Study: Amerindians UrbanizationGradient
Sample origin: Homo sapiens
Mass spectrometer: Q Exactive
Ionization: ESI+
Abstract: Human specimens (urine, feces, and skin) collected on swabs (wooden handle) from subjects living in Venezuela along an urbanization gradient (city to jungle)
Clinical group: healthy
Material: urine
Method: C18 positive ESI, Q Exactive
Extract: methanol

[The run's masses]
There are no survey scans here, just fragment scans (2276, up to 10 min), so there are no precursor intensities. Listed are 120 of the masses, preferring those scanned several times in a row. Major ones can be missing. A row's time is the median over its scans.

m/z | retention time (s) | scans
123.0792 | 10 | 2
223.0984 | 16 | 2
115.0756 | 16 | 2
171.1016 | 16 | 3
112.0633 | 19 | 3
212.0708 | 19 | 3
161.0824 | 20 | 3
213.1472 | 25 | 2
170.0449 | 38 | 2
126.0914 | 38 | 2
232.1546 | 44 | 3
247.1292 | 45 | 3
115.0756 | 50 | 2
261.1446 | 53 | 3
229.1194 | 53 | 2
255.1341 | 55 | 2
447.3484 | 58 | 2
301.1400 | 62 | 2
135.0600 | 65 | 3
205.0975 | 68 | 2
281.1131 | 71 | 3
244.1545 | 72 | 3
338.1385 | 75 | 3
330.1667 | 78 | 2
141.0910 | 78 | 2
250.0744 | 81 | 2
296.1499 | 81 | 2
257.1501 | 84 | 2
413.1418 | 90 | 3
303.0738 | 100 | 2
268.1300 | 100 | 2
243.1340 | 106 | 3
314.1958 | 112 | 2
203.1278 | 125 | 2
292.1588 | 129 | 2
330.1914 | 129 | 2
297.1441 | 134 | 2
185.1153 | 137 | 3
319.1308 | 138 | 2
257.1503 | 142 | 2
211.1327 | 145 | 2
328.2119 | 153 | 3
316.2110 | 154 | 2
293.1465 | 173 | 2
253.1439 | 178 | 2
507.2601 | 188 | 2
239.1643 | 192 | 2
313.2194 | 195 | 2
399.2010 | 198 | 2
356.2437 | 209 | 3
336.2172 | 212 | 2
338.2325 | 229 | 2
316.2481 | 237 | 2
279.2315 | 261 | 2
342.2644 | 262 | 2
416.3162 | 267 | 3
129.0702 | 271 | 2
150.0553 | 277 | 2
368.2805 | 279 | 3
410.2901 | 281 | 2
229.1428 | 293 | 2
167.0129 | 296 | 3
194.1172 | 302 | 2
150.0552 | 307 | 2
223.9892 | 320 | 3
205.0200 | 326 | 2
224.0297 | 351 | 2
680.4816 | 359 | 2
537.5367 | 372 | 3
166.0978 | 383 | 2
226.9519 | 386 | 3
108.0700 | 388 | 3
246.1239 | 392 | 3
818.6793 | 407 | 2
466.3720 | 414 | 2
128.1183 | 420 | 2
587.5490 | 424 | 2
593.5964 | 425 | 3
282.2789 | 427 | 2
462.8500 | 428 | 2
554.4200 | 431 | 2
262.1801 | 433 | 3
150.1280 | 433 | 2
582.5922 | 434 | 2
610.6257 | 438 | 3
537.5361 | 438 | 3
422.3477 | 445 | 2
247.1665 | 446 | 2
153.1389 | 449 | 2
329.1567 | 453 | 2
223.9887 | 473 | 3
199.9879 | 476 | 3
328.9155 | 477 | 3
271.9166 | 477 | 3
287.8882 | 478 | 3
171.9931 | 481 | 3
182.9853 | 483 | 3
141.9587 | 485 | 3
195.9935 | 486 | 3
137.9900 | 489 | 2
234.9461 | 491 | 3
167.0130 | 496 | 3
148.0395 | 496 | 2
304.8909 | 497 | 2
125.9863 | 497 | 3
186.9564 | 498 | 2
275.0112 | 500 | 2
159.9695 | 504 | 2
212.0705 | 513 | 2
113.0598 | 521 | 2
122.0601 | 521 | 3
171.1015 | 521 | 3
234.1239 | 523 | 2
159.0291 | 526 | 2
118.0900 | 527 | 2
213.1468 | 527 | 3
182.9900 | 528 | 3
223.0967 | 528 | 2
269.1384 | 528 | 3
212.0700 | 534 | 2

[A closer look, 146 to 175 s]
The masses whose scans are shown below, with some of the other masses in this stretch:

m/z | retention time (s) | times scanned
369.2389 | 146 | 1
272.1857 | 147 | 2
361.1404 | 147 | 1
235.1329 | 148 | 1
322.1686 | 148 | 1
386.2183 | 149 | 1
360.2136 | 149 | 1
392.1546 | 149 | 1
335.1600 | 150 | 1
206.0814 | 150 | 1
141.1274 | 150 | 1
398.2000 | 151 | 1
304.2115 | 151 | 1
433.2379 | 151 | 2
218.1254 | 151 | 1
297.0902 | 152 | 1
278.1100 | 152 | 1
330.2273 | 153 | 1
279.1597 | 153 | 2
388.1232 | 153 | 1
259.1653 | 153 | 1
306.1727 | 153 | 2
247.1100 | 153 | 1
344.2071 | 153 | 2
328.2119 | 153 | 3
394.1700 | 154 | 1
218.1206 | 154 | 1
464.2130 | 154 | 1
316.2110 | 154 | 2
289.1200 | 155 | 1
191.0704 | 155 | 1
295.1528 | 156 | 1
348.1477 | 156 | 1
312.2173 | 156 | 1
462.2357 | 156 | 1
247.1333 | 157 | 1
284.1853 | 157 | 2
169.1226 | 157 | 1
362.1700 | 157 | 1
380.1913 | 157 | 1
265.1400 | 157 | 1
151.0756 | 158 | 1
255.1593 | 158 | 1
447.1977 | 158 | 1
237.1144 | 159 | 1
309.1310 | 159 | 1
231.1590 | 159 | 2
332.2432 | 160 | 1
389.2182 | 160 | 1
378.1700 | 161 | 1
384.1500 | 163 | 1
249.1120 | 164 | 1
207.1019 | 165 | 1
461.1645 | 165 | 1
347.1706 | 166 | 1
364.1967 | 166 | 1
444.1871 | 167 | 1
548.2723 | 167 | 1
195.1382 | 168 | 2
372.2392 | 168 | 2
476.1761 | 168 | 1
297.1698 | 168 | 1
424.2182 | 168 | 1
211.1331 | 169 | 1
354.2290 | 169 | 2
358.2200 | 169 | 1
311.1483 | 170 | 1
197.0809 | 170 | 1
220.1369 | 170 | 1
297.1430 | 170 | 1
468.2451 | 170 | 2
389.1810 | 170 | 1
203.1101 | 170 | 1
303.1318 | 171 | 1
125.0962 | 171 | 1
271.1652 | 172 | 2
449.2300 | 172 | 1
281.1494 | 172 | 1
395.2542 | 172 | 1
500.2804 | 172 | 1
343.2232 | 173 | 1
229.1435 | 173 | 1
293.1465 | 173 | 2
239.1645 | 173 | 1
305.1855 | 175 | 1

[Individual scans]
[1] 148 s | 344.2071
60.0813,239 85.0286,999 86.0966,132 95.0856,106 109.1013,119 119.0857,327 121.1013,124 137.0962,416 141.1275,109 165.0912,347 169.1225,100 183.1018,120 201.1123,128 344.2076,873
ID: CAR 10:2;O2, C17H29NO6, [M+H]+; acylcarnitine by its class-specific fragments.
Peaks: 60.0813 C3H10N+ | 85.0286 C4H5O2+ | 86.0966 C5H12N+ | 95.0856 C7H11+ | 109.1013 C8H13+ | 119.0857 C9H11+ | 121.1013 C9H13+ | 137.0962 C9H13O+ | 141.1275 C9H17O+ | 165.0912 C10H13O2+ | 169.1225 C10H17O2+ | 183.1018 C10H15O3+ | 201.1123 C10H17O4+ | 344.2076 C17H30NO6+ (precursor)

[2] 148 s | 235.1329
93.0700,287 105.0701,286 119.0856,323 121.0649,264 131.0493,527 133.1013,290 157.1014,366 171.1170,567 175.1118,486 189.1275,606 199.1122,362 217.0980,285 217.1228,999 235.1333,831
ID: Composition C14H19O3+; not identified further. Confidence 1.00.
Peaks: 93.0700 C7H9+ | 105.0701 C8H9+ | 119.0856 C9H11+ | 121.0649 C8H9O+ | 131.0493 C9H7O+ | 133.1013 C10H13+ | 157.1014 C12H13+ (loss of C2H6O3) | 171.1170 C13H15+ (loss of CH2O2 + H2O) | 175.1118 C12H15O+ (loss of C2H4O2) | 189.1275 C13H17O+ (loss of CH2O2) | 199.1122 C14H15O+ (loss of 2 H2O) | 217.1228 C14H17O2+ (loss of H2O) | 235.1333 C14H19O3+ (precursor)

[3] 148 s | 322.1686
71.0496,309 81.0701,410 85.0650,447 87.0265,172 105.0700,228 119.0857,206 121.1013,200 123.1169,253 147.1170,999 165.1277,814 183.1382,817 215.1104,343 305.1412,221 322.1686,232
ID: Ion C14H28NO5S+, likely [M+H]+ of C14H27NO5S; structure open. Confidence 0.99. Class: Carboxylic acids and derivatives.
Peaks: 71.0496 C4H7O+ | 81.0701 C6H9+ | 85.0650 C5H9O+ | 87.0265 C4H7S+ | 105.0700 C8H9+ | 119.0857 C9H11+ | 121.1013 C9H13+ | 123.1169 C9H15+ | 147.1170 C11H15+ | 165.1277 C11H17O+ | 183.1382 C11H19O2+ | 215.1104 C11H19O2S+ | 305.1412 C14H25O5S+ (loss of NH3) | 322.1686 C14H28NO5S+ (precursor)

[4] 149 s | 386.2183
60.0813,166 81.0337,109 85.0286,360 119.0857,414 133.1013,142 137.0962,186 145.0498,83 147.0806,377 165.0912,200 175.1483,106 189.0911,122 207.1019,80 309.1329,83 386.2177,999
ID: Ion C19H32NO7+, likely [M+H]+ of C19H31NO7; structure open. Confidence 0.91. Class: Fatty Acyls.
Peaks: 60.0813 C3H10N+ | 81.0337 C5H5O+ | 85.0286 C4H5O2+ | 119.0857 C9H11+ | 133.1013 C10H13+ | 137.0962 C9H13O+ | 145.0498 C6H9O4+ | 147.0806 C10H11O+ | 165.0912 C10H13O2+ | 175.1483 C13H19+ | 189.0911 C12H13O2+ | 207.1019 C12H15O3+ | 309.1329 C16H21O6+ | 386.2177 C19H32NO7+ (precursor)

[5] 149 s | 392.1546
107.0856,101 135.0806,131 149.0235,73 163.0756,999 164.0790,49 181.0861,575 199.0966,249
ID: Ion C16H26NO10+, likely [M+NH4]+ of C16H22O10; structure open. Confidence 0.99.
Candidates for C16H22O10 [M+NH4]+, with the chance of each: 0.13 CC(=CC1C(C(=O)OC2OC(C(=O)O)C(O)C(O)C2O)C1(C)C)C(=O)O | 0.87 not listed
Peaks: 107.0856 C8H11+ | 135.0806 C9H11O+ | 149.0235 C8H5O3+ | 163.0756 C10H11O2+ | 181.0861 C10H13O3+ | 199.0966 C10H15O4+

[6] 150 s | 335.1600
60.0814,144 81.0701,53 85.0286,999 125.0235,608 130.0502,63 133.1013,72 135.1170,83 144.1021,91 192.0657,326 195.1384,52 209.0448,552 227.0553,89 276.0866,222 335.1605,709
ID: Ion C17H23N2O5+, likely [M+H]+ of C17H22N2O5; structure open. Confidence 0.74.
Peaks: 60.0814 C3H10N+ | 81.0701 C6H9+ | 85.0286 C4H5O2+ | 125.0235 C6H5O3+ | 130.0502 C5H8NO3+ | 133.1013 C10H13+ | 135.1170 C10H15+ | 144.1021 C7H14NO2+ | 192.0657 C10H10NO3+ | 195.1384 C12H19O2+ | 209.0448 C10H9O5+ | 276.0866 C14H14NO5+ (loss of C3H9N) | 335.1605 C17H23N2O5+ (precursor)

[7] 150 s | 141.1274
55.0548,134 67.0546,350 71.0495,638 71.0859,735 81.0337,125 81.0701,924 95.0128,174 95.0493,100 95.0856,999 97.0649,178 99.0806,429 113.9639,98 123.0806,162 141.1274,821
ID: Composition C9H17O+; not identified further. Confidence 1.00.
Peaks: 55.0548 C4H7+ (loss of C5H10O) | 67.0546 C5H7+ (loss of C4H10O) | 71.0495 C4H7O+ (loss of C5H10) | 71.0859 C5H11+ (loss of C4H6O) | 81.0701 C6H9+ (loss of C3H8O) | 95.0856 C7H11+ (loss of C2H6O) | 97.0649 C6H9O+ (loss of C3H8) | 99.0806 C6H11O+ (loss of C3H6) | 141.1274 C9H17O+ (precursor)

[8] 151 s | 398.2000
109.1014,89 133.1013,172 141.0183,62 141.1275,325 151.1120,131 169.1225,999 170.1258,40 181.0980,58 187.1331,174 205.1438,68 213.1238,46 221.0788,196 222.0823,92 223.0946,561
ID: Ion C16H32NO10+, likely [M+NH4]+ of C16H28O10; structure open. Confidence 0.97.
Peaks: 109.1014 C8H13+ | 133.1013 C10H13+ | 141.0183 C6H5O4+ | 141.1275 C9H17O+ | 151.1120 C10H15O+ | 169.1225 C10H17O2+ | 187.1331 C10H19O3+ | 205.1438 C10H21O4+

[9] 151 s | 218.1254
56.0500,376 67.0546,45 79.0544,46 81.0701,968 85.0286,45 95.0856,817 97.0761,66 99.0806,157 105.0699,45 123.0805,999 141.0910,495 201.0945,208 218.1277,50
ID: Fragments with one fitting formula: 99.0806 C6H11O+, 97.0761 C5H9N2+, 95.0856 C7H11+, 81.0701 C6H9+, 56.0500 C3H6N+. No formula scored well. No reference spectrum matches.

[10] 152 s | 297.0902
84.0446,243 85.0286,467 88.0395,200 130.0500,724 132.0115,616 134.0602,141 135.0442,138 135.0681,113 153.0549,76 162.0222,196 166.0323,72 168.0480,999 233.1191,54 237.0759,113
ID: Neutral losses: C5H7NO3 to 168.0480. Candidate ion formulas, none certain: C13H17N2O4S+, score 0.55. If right, neutral C13H16N2O4S, [M+H]+. If C13H17N2O4S+: assigned ions: 168.0480 C8H10NOS+, 166.0323 C8H8NOS+, 162.0222 C5H8NO3S+, 153.0549 C8H9O3+, 135.0442 C8H7O2+, 134.0602 C8H8NO+, 132.0115 C4H6NO2S+, 130.0500 C5H8NO3+, 88.0395 C3H6NO2+, 85.0286 C4H5O2+, 84.0446 C4H6NO+. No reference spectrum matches.

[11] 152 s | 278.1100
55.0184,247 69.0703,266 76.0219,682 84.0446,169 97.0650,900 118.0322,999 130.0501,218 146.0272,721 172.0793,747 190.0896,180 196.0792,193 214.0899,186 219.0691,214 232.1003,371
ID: Fragments with one fitting formula: 130.0501 C5H8NO3+, 97.0650 C6H9O+, 84.0446 C4H6NO+, 69.0703 C5H9+, 55.0184 C3H3O+. Possible markers: 84.0446 (glutamate or glutamine fragment). No formula scored well. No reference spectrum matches.

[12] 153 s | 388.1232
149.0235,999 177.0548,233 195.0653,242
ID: [M+NH4]+ of C16H18O10; a weak lead is CCOC(=O)c1ccccc1C(=O)OC1OC(C(=O)O)C(O)C(O)C1O or something close to it. Confidence 0.69. Class: Organooxygen compounds.
Peaks: 149.0235 C8H5O3+ | 177.0548 C10H9O3+ | 195.0653 C10H11O4+

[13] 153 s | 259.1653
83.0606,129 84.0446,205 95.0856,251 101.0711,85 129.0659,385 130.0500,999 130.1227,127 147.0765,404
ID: [M+H]+ of C12H22N2O4; a weak lead is 4-methylhexanoylglutamine, CCC(C)CCC(=O)NC(CCC(N)=O)C(=O)O or something close to it. Confidence 0.53. Class: Carboxylic acids and derivatives.
Peaks: 83.0606 C4H7N2+ | 84.0446 C4H6NO+ | 95.0856 C7H11+ | 101.0711 C4H9N2O+ | 129.0659 C5H9N2O2+ | 130.0500 C5H8NO3+ | 130.1227 C7H16NO+ | 147.0765 C5H11N2O3+

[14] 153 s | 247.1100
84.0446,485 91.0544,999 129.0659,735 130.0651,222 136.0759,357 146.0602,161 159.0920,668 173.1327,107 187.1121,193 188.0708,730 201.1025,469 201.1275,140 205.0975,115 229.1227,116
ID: [M+H]+ of C13H14N2O3; a weak lead is N-Acetyltryptophan, CC(=O)NC(Cc1c[nH]c2ccccc12)C(=O)O or something close to it. Confidence 0.59.
Peaks: 84.0446 C4H6NO+ | 91.0544 C7H7+ | 129.0659 C5H9N2O2+ | 130.0651 C9H8N+ | 136.0759 C8H10NO+ | 146.0602 C9H8NO+ | 159.0920 C10H11N2+ (loss of C3H4O3) | 188.0708 C11H10NO2+ (loss of C2H5NO) | 201.1025 C12H13N2O+ (loss of CH2O2) | 205.0975 C11H13N2O2+ (loss of C2H2O)

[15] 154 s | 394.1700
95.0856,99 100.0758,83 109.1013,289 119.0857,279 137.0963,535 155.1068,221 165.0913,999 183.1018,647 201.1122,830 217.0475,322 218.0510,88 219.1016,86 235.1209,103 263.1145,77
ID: Ion C16H28NO10+, likely [M+NH4]+ of C16H24O10; structure open. Confidence 0.96.
Peaks: 95.0856 C7H11+ | 109.1013 C8H13+ | 119.0857 C9H11+ | 137.0963 C9H13O+ | 155.1068 C9H15O2+ | 165.0913 C10H13O2+ | 183.1018 C10H15O3+ | 201.1122 C10H17O4+ | 219.1016 C13H15O3+ | 235.1209 C13H17NO3+•

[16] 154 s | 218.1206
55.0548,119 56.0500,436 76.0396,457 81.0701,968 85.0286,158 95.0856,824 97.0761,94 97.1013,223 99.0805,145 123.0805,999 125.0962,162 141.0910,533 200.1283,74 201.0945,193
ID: Best ion formula, uncertain: C10H20NO2S+. Confidence 0.68.
Peaks: 55.0548 C4H7+ | 56.0500 C3H6N+ | 76.0396 C2H6NO2+ | 81.0701 C6H9+ | 85.0286 C4H5O2+ | 95.0856 C7H11+ | 97.1013 C7H13+ | 99.0805 C6H11O+ | 123.0805 C8H11O+ | 125.0962 C8H13O+ (loss of C2H7NOS) | 141.0910 C8H13O2+ (loss of C2H7NS) | 201.0945 C10H17O2S+ (loss of NH3)

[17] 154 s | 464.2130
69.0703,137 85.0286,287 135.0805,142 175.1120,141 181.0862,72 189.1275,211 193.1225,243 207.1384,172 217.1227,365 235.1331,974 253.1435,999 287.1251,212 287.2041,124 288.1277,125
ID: Fragments with one fitting formula: 85.0286 C4H5O2+, 69.0703 C5H9+. No formula scored well. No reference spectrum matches.

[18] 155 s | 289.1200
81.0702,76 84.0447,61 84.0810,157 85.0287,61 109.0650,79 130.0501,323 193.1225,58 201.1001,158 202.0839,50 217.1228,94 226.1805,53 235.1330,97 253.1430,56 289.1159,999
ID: Neutral losses: HCl to 253.1430. Fragments with one fitting formula: 130.0501 C5H8NO3+, 109.0650 C7H9O+, 85.0287 C4H5O2+, 84.0810 C5H10N+, 84.0447 C4H6NO+, 81.0702 C6H9+. Possible markers: 84.0810 (lysine or pipecolate immonium), 84.0447 (glutamate or glutamine fragment). No formula scored well. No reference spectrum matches.

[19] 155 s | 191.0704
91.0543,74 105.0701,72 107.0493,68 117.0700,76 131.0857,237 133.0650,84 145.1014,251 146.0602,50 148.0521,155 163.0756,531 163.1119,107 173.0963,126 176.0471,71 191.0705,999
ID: [M+H-H2O]+ of C11H12O4; a weak lead is 3,4-Dimethoxycinnamic acid, COc1ccc(C=CC(=O)O)cc1OC or something close to it. Confidence 0.65.
Candidates for C11H12O4 [M+H-H2O]+, with the chance of each: 0.44 3,4-Dimethoxycinnamic acid, COc1ccc(C=CC(=O)O)cc1OC | 0.03 3,5-Dimethoxycinnamic acid, COc1cc(C=CC(=O)O)cc(OC)c1 | 0.53 not listed
Peaks: 91.0543 C7H7+ | 105.0701 C8H9+ (loss of C3H2O3) | 107.0493 C7H7O+ (loss of C4H4O2) | 117.0700 C9H9+ (loss of C2H2O3) | 133.0650 C9H9O+ (loss of C2H2O2) | 148.0521 C9H8O2+• | 163.0756 C10H11O2+ (loss of CO) | 176.0471 C10H8O3+• | 191.0705 C11H11O3+ (precursor)

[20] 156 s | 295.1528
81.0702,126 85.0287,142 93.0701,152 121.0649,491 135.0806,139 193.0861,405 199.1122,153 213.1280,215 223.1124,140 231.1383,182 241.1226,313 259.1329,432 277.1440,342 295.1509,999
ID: Neutral losses: 2 H2O to 259.1329. Fragments with one fitting formula: 135.0806 C9H11O+, 121.0649 C8H9O+, 93.0701 C7H9+, 85.0287 C4H5O2+, 81.0702 C6H9+. No formula scored well. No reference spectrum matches.

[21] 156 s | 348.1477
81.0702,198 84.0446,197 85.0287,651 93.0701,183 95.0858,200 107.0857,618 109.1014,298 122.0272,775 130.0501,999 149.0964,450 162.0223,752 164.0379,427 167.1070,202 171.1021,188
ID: Ion C15H26NO6S+, likely [M+H]+ of C15H25NO6S; structure open. This scan alone may not settle the call. Confidence 0.79.
Peaks: 81.0702 C6H9+ | 84.0446 C4H6NO+ | 85.0287 C4H5O2+ | 93.0701 C7H9+ | 95.0858 C7H11+ | 107.0857 C8H11+ | 109.1014 C8H13+ | 122.0272 C3H8NO2S+ | 130.0501 C5H8NO3+ | 149.0964 C10H13O+ | 162.0223 C5H8NO3S+ | 164.0379 C5H10NO3S+ | 167.1070 C10H15O2+ | 171.1021 C9H15O3+

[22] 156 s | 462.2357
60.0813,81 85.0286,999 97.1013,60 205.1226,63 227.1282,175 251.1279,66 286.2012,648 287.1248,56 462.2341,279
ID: Ion C21H36NO10+, likely [M+H]+ of C21H35NO10; structure open. Confidence 0.86. Class: Fatty Acyls.
Peaks: 60.0813 C3H10N+ | 85.0286 C4H5O2+ | 97.1013 C7H13+ | 205.1226 C13H17O2+ | 227.1282 C12H19O4+ | 251.1279 C14H19O4+ | 286.2012 C15H28NO4+ | 462.2341 C21H36NO10+ (precursor)

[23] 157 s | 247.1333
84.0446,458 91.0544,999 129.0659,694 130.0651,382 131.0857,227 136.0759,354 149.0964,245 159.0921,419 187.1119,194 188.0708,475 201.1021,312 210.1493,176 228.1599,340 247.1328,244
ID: Composition C15H19O3+; not identified further. Some main peaks are unassigned, so the spectrum may be mixed.

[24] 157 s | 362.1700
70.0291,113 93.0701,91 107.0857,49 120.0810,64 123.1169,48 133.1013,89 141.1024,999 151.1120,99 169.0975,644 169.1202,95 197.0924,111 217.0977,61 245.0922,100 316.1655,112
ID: Best ion formula, uncertain: C18H24N3O5+. This scan alone may not settle the call. Confidence 0.70.
Peaks: 70.0291 C3H4NO+ | 93.0701 C7H9+ | 107.0857 C8H11+ | 120.0810 C8H10N+ | 123.1169 C9H15+ | 133.1013 C10H13+ | 141.1024 C7H13N2O+ | 151.1120 C10H15O+ | 169.0975 C8H13N2O2+ | 197.0924 C9H13N2O3+ | 217.0977 C12H13N2O2+ | 245.0922 C13H13N2O3+ | 316.1655 C17H22N3O3+ (loss of CH2O2)

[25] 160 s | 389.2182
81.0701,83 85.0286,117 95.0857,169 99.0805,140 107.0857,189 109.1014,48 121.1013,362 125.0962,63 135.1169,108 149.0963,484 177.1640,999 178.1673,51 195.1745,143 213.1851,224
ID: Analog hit: Linarionoside B | CC1=C(CCC(C)OC2OC(CO)C(O)C(O)C2O)C(C)(C)CC(O)C1 | [M+H]+ | delta +13.9793 | +O -H2. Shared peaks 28, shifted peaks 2. Formula C19H32O8, [M+H]+. Most simply CH2 oxidized to a carbonyl, position undetermined. The scaffold is a hypothesis.
Peaks: 81.0701 C6H9+ | 85.0286 C4H5O2+ | 95.0857 C7H11+ | 99.0805 C6H11O+ | 107.0857 C8H11+ | 109.1014 C8H13+ | 121.1013 C9H13+ | 125.0962 C8H13O+ | 135.1169 C10H15+ | 149.0963 C10H13O+ | 177.1640 C13H21+ | 195.1745 C13H23O+ | 213.1851 C13H25O2+

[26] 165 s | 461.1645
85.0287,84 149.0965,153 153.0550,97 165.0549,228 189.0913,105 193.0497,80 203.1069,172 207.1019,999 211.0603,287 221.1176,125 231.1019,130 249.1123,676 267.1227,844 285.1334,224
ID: Ion C20H29O12+, likely [M+H]+ of C20H28O12; structure open. Confidence 0.95.
Peaks: 85.0287 C4H5O2+ | 149.0965 C10H13O+ | 153.0550 C8H9O3+ | 165.0549 C9H9O3+ | 189.0913 C12H13O2+ | 193.0497 C10H9O4+ | 203.1069 C13H15O2+ | 207.1019 C12H15O3+ | 211.0603 C10H11O5+ | 221.1176 C13H17O3+ | 231.1019 C14H15O3+ | 249.1123 C14H17O4+ | 267.1227 C14H19O5+ | 285.1334 C14H21O6+

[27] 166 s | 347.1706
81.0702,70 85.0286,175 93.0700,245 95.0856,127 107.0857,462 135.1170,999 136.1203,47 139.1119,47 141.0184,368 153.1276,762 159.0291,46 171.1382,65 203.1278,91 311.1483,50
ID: Ion C16H27O8+, likely [M+H]+ of C16H26O8; structure open. Confidence 0.85.
Peaks: 81.0702 C6H9+ | 85.0286 C4H5O2+ | 93.0700 C7H9+ | 95.0856 C7H11+ | 107.0857 C8H11+ | 135.1170 C10H15+ | 139.1119 C9H15O+ | 141.0184 C6H5O4+ | 153.1276 C10H17O+ | 159.0291 C6H7O5+ | 171.1382 C10H19O2+ | 203.1278 C10H19O4+ | 311.1483 C16H23O6+ (loss of 2 H2O)

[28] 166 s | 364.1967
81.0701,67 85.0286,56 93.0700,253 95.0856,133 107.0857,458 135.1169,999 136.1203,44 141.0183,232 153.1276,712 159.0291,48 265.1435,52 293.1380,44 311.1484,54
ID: Appears at about the same time as scan 27, and together they fit one molecule, C16H26O8, as [M+H]+ there and [M+NH4]+ here. So this ion is probably C16H30NO8+.
Peaks: 81.0701 C6H9+ | 85.0286 C4H5O2+ | 93.0700 C7H9+ | 95.0856 C7H11+ | 107.0857 C8H11+ | 135.1169 C10H15+ | 141.0183 C6H5O4+ | 153.1276 C10H17O+ | 159.0291 C6H7O5+

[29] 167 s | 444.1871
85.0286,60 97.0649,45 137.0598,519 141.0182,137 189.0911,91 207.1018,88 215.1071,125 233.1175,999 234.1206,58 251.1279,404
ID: Ion C20H30NO10+, likely [M+NH4]+ of C20H26O10; structure open. Confidence 0.97. Class: Organooxygen compounds.
Candidates for C20H26O10 [M+NH4]+, with the chance of each: 0.14 delta-CEHC glucuronide, Cc1cc(OC2OC(C(=O)O)C(O)C(O)C2O)cc2c1OC(C)(CCC(=O)O)CC2 | 0.86 not listed
Peaks: 85.0286 C4H5O2+ | 97.0649 C6H9O+ | 137.0598 C8H9O2+ | 141.0182 C6H5O4+ | 189.0911 C12H13O2+ | 207.1018 C12H15O3+ | 215.1071 C14H15O2+ | 233.1175 C14H17O3+ | 251.1279 C14H19O4+

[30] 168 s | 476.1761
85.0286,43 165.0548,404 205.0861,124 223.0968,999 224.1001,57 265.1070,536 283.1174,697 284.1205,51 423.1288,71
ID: Ion C20H30NO12+, likely [M+NH4]+ of C20H26O12; structure open. Confidence 0.99.
Peaks: 85.0286 C4H5O2+ | 165.0548 C9H9O3+ | 205.0861 C12H13O3+ | 223.0968 C12H15O4+ | 265.1070 C14H17O5+ | 283.1174 C14H19O6+ | 423.1288 C20H23O10+ (loss of 2 H2O + NH3)

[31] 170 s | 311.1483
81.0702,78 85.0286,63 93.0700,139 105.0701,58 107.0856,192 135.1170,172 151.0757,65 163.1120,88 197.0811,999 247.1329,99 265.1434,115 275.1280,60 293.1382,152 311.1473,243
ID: Comes out with scan 27, and together they fit one molecule, C16H26O8, as [M+H]+ there and [M+H-2H2O]+ here. The ion is then C16H23O6+.
Candidates for C16H22O6 [M+H]+, with the chance of each: 0.08 COC1=C(OC)C(=O)C(CCC(C)CCC(=O)O)=C(C)C1=O | 0.05 COc1c(O)c(C)c2c(c1OC)OC(C)(CCC(=O)O)CC2 | 0.87 not listed
Peaks: 81.0702 C6H9+ | 85.0286 C4H5O2+ | 93.0700 C7H9+ | 105.0701 C8H9+ | 107.0856 C8H11+ | 135.1170 C10H15+ | 151.0757 C9H11O2+ | 163.1120 C11H15O+ | 197.0811 C10H13O4+ | 247.1329 C15H19O3+ (loss of CH2O2 + H2O) | 265.1434 C15H21O4+ (loss of CH2O2) | 275.1280 C16H19O4+ (loss of 2 H2O) | 293.1382 C16H21O5+ (loss of H2O) | 311.1473 C16H23O6+ (precursor)

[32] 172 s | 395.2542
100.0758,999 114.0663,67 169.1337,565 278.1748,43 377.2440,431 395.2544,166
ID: Best ion formula, uncertain: C21H35N2O5+. Confidence 0.73.
Peaks: 100.0758 C5H10NO+ | 169.1337 C9H17N2O+ | 278.1748 C16H24NO3+ | 377.2440 C21H33N2O4+ (loss of H2O) | 395.2544 C21H35N2O5+ (precursor)

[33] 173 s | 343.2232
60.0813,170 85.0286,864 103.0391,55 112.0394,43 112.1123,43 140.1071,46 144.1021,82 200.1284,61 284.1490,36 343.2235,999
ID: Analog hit: CAR 8:1 | [M+H]+ | delta +57.0215 | +C2H3NO. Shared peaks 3, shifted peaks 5. Ion C17H31N2O5+, neutral C17H30N2O5. The scaffold is a hypothesis.
Peaks: 60.0813 C3H10N+ | 85.0286 C4H5O2+ | 112.0394 C5H6NO2+ | 144.1021 C7H14NO2+ | 200.1284 C10H18NO3+ | 284.1490 C14H22NO5+ (loss of C3H9N) | 343.2235 C17H31N2O5+ (precursor)

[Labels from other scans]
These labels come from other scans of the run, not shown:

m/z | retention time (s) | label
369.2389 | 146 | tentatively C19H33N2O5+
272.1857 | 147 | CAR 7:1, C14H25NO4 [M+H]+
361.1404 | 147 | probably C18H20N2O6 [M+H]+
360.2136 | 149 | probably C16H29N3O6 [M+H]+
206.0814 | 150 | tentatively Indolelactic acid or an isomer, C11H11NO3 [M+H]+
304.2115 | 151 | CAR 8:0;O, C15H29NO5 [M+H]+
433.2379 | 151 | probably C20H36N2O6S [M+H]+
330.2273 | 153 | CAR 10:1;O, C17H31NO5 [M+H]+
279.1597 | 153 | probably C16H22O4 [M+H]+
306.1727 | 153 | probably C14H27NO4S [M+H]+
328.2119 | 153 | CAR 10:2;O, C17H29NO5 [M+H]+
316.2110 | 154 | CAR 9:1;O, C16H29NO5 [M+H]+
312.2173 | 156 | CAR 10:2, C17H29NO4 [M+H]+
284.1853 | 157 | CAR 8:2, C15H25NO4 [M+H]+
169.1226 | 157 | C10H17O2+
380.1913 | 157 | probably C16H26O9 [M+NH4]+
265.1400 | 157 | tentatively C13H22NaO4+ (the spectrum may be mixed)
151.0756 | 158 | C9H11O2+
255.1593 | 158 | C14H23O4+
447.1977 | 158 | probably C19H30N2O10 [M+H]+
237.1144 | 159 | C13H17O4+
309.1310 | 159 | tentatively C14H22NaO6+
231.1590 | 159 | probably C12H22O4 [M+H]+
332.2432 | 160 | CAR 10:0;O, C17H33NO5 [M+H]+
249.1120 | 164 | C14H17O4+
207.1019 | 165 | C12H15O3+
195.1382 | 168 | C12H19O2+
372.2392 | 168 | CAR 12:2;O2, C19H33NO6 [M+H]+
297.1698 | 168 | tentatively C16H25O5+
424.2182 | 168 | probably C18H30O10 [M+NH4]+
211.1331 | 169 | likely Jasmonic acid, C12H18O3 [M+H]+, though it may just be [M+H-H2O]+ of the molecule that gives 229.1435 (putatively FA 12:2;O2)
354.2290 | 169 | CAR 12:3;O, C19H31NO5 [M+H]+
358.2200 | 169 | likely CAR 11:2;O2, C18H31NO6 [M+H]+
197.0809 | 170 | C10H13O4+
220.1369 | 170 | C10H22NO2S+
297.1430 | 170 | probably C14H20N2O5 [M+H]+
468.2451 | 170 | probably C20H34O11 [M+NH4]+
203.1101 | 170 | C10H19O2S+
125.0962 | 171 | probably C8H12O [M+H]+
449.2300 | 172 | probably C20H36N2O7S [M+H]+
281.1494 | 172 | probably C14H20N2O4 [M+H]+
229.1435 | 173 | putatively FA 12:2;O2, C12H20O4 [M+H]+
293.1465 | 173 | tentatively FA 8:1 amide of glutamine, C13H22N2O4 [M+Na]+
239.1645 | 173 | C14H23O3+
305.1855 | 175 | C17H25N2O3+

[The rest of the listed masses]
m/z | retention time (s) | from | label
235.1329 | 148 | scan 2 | C14H19O3+
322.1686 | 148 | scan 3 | probably C14H27NO5S [M+H]+
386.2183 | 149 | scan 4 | probably C19H31NO7 [M+H]+
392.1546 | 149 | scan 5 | probably C16H22O10 [M+NH4]+
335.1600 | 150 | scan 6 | probably C17H22N2O5 [M+H]+
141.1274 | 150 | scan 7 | C9H17O+
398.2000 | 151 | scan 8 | probably C16H28O10 [M+NH4]+
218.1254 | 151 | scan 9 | unassigned
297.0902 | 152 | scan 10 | unassigned
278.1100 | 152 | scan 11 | unassigned
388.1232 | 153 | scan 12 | tentatively CCOC(=O)c1ccccc1C(=O)OC1OC(C(=O)O)C(O)C(O)C1O or an isomer, C16H18O10 [M+NH4]+
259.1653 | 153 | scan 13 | tentatively 4-methylhexanoylglutamine or an isomer, C12H22N2O4 [M+H]+
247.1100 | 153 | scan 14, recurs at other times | tentatively N-Acetyltryptophan or an isomer, C13H14N2O3 [M+H]+ (perhaps background, or a peak's tail)
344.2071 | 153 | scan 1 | CAR 10:2;O2, C17H29NO6 [M+H]+
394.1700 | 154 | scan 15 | probably C16H24O10 [M+NH4]+
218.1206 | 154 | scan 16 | tentatively C10H20NO2S+
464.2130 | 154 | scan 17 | unassigned
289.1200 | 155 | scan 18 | unassigned
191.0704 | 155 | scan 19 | tentatively 3,4-Dimethoxycinnamic acid or an isomer, C11H12O4 [M+H-H2O]+
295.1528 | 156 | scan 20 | unassigned
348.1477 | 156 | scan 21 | probably C15H25NO6S [M+H]+
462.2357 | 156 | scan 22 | probably C21H35NO10 [M+H]+
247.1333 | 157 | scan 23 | probably C15H19O3+ (the spectrum may be mixed)
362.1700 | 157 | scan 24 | tentatively C18H24N3O5+
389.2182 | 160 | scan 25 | probably C19H32O8 [M+H]+
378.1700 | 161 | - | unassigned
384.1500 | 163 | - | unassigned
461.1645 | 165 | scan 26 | probably C20H28O12 [M+H]+
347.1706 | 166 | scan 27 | probably C16H26O8 [M+H]+
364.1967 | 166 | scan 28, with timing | probably [M+NH4]+ of the molecule that gives 347.1706 (C16H26O8)
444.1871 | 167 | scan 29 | probably C20H26O10 [M+NH4]+
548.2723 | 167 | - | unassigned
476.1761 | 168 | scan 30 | probably C20H26O12 [M+NH4]+
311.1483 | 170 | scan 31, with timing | probably [M+H-2H2O]+ of the molecule that gives 347.1706 (C16H26O8)
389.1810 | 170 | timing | probably [M+H-H2O]+ of the molecule that gives 424.2182 (C18H30O10)
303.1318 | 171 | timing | probably [M+Na]+ of the molecule that gives 281.1494 (C14H20N2O4)
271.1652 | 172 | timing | probably [M+H]+ of the molecule that gives 293.1465 (tentatively FA 8:1 amide of glutamine)
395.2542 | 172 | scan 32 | tentatively C21H35N2O5+
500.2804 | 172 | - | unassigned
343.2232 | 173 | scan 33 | probably C17H30N2O5 [M+H]+

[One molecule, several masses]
- At 166 s, 3 masses probably come from one molecule, C16H26O8: 347.1706 [M+H]+, 364.1967 [M+NH4]+ and 311.1483 [M+H-2H2O]+.
- At 168 s, 2 masses probably come from one molecule, C18H30O10: 424.2182 [M+NH4]+ and 389.1810 [M+H-H2O]+.
- At 172 s, 2 masses probably come from one molecule, C14H20N2O4: 281.1494 [M+H]+ and 303.1318 [M+Na]+.
- At 173 s, 2 masses probably come from one molecule, tentatively FA 8:1 amide of glutamine (C13H22N2O4): 293.1465 [M+Na]+ and 271.1652 [M+H]+.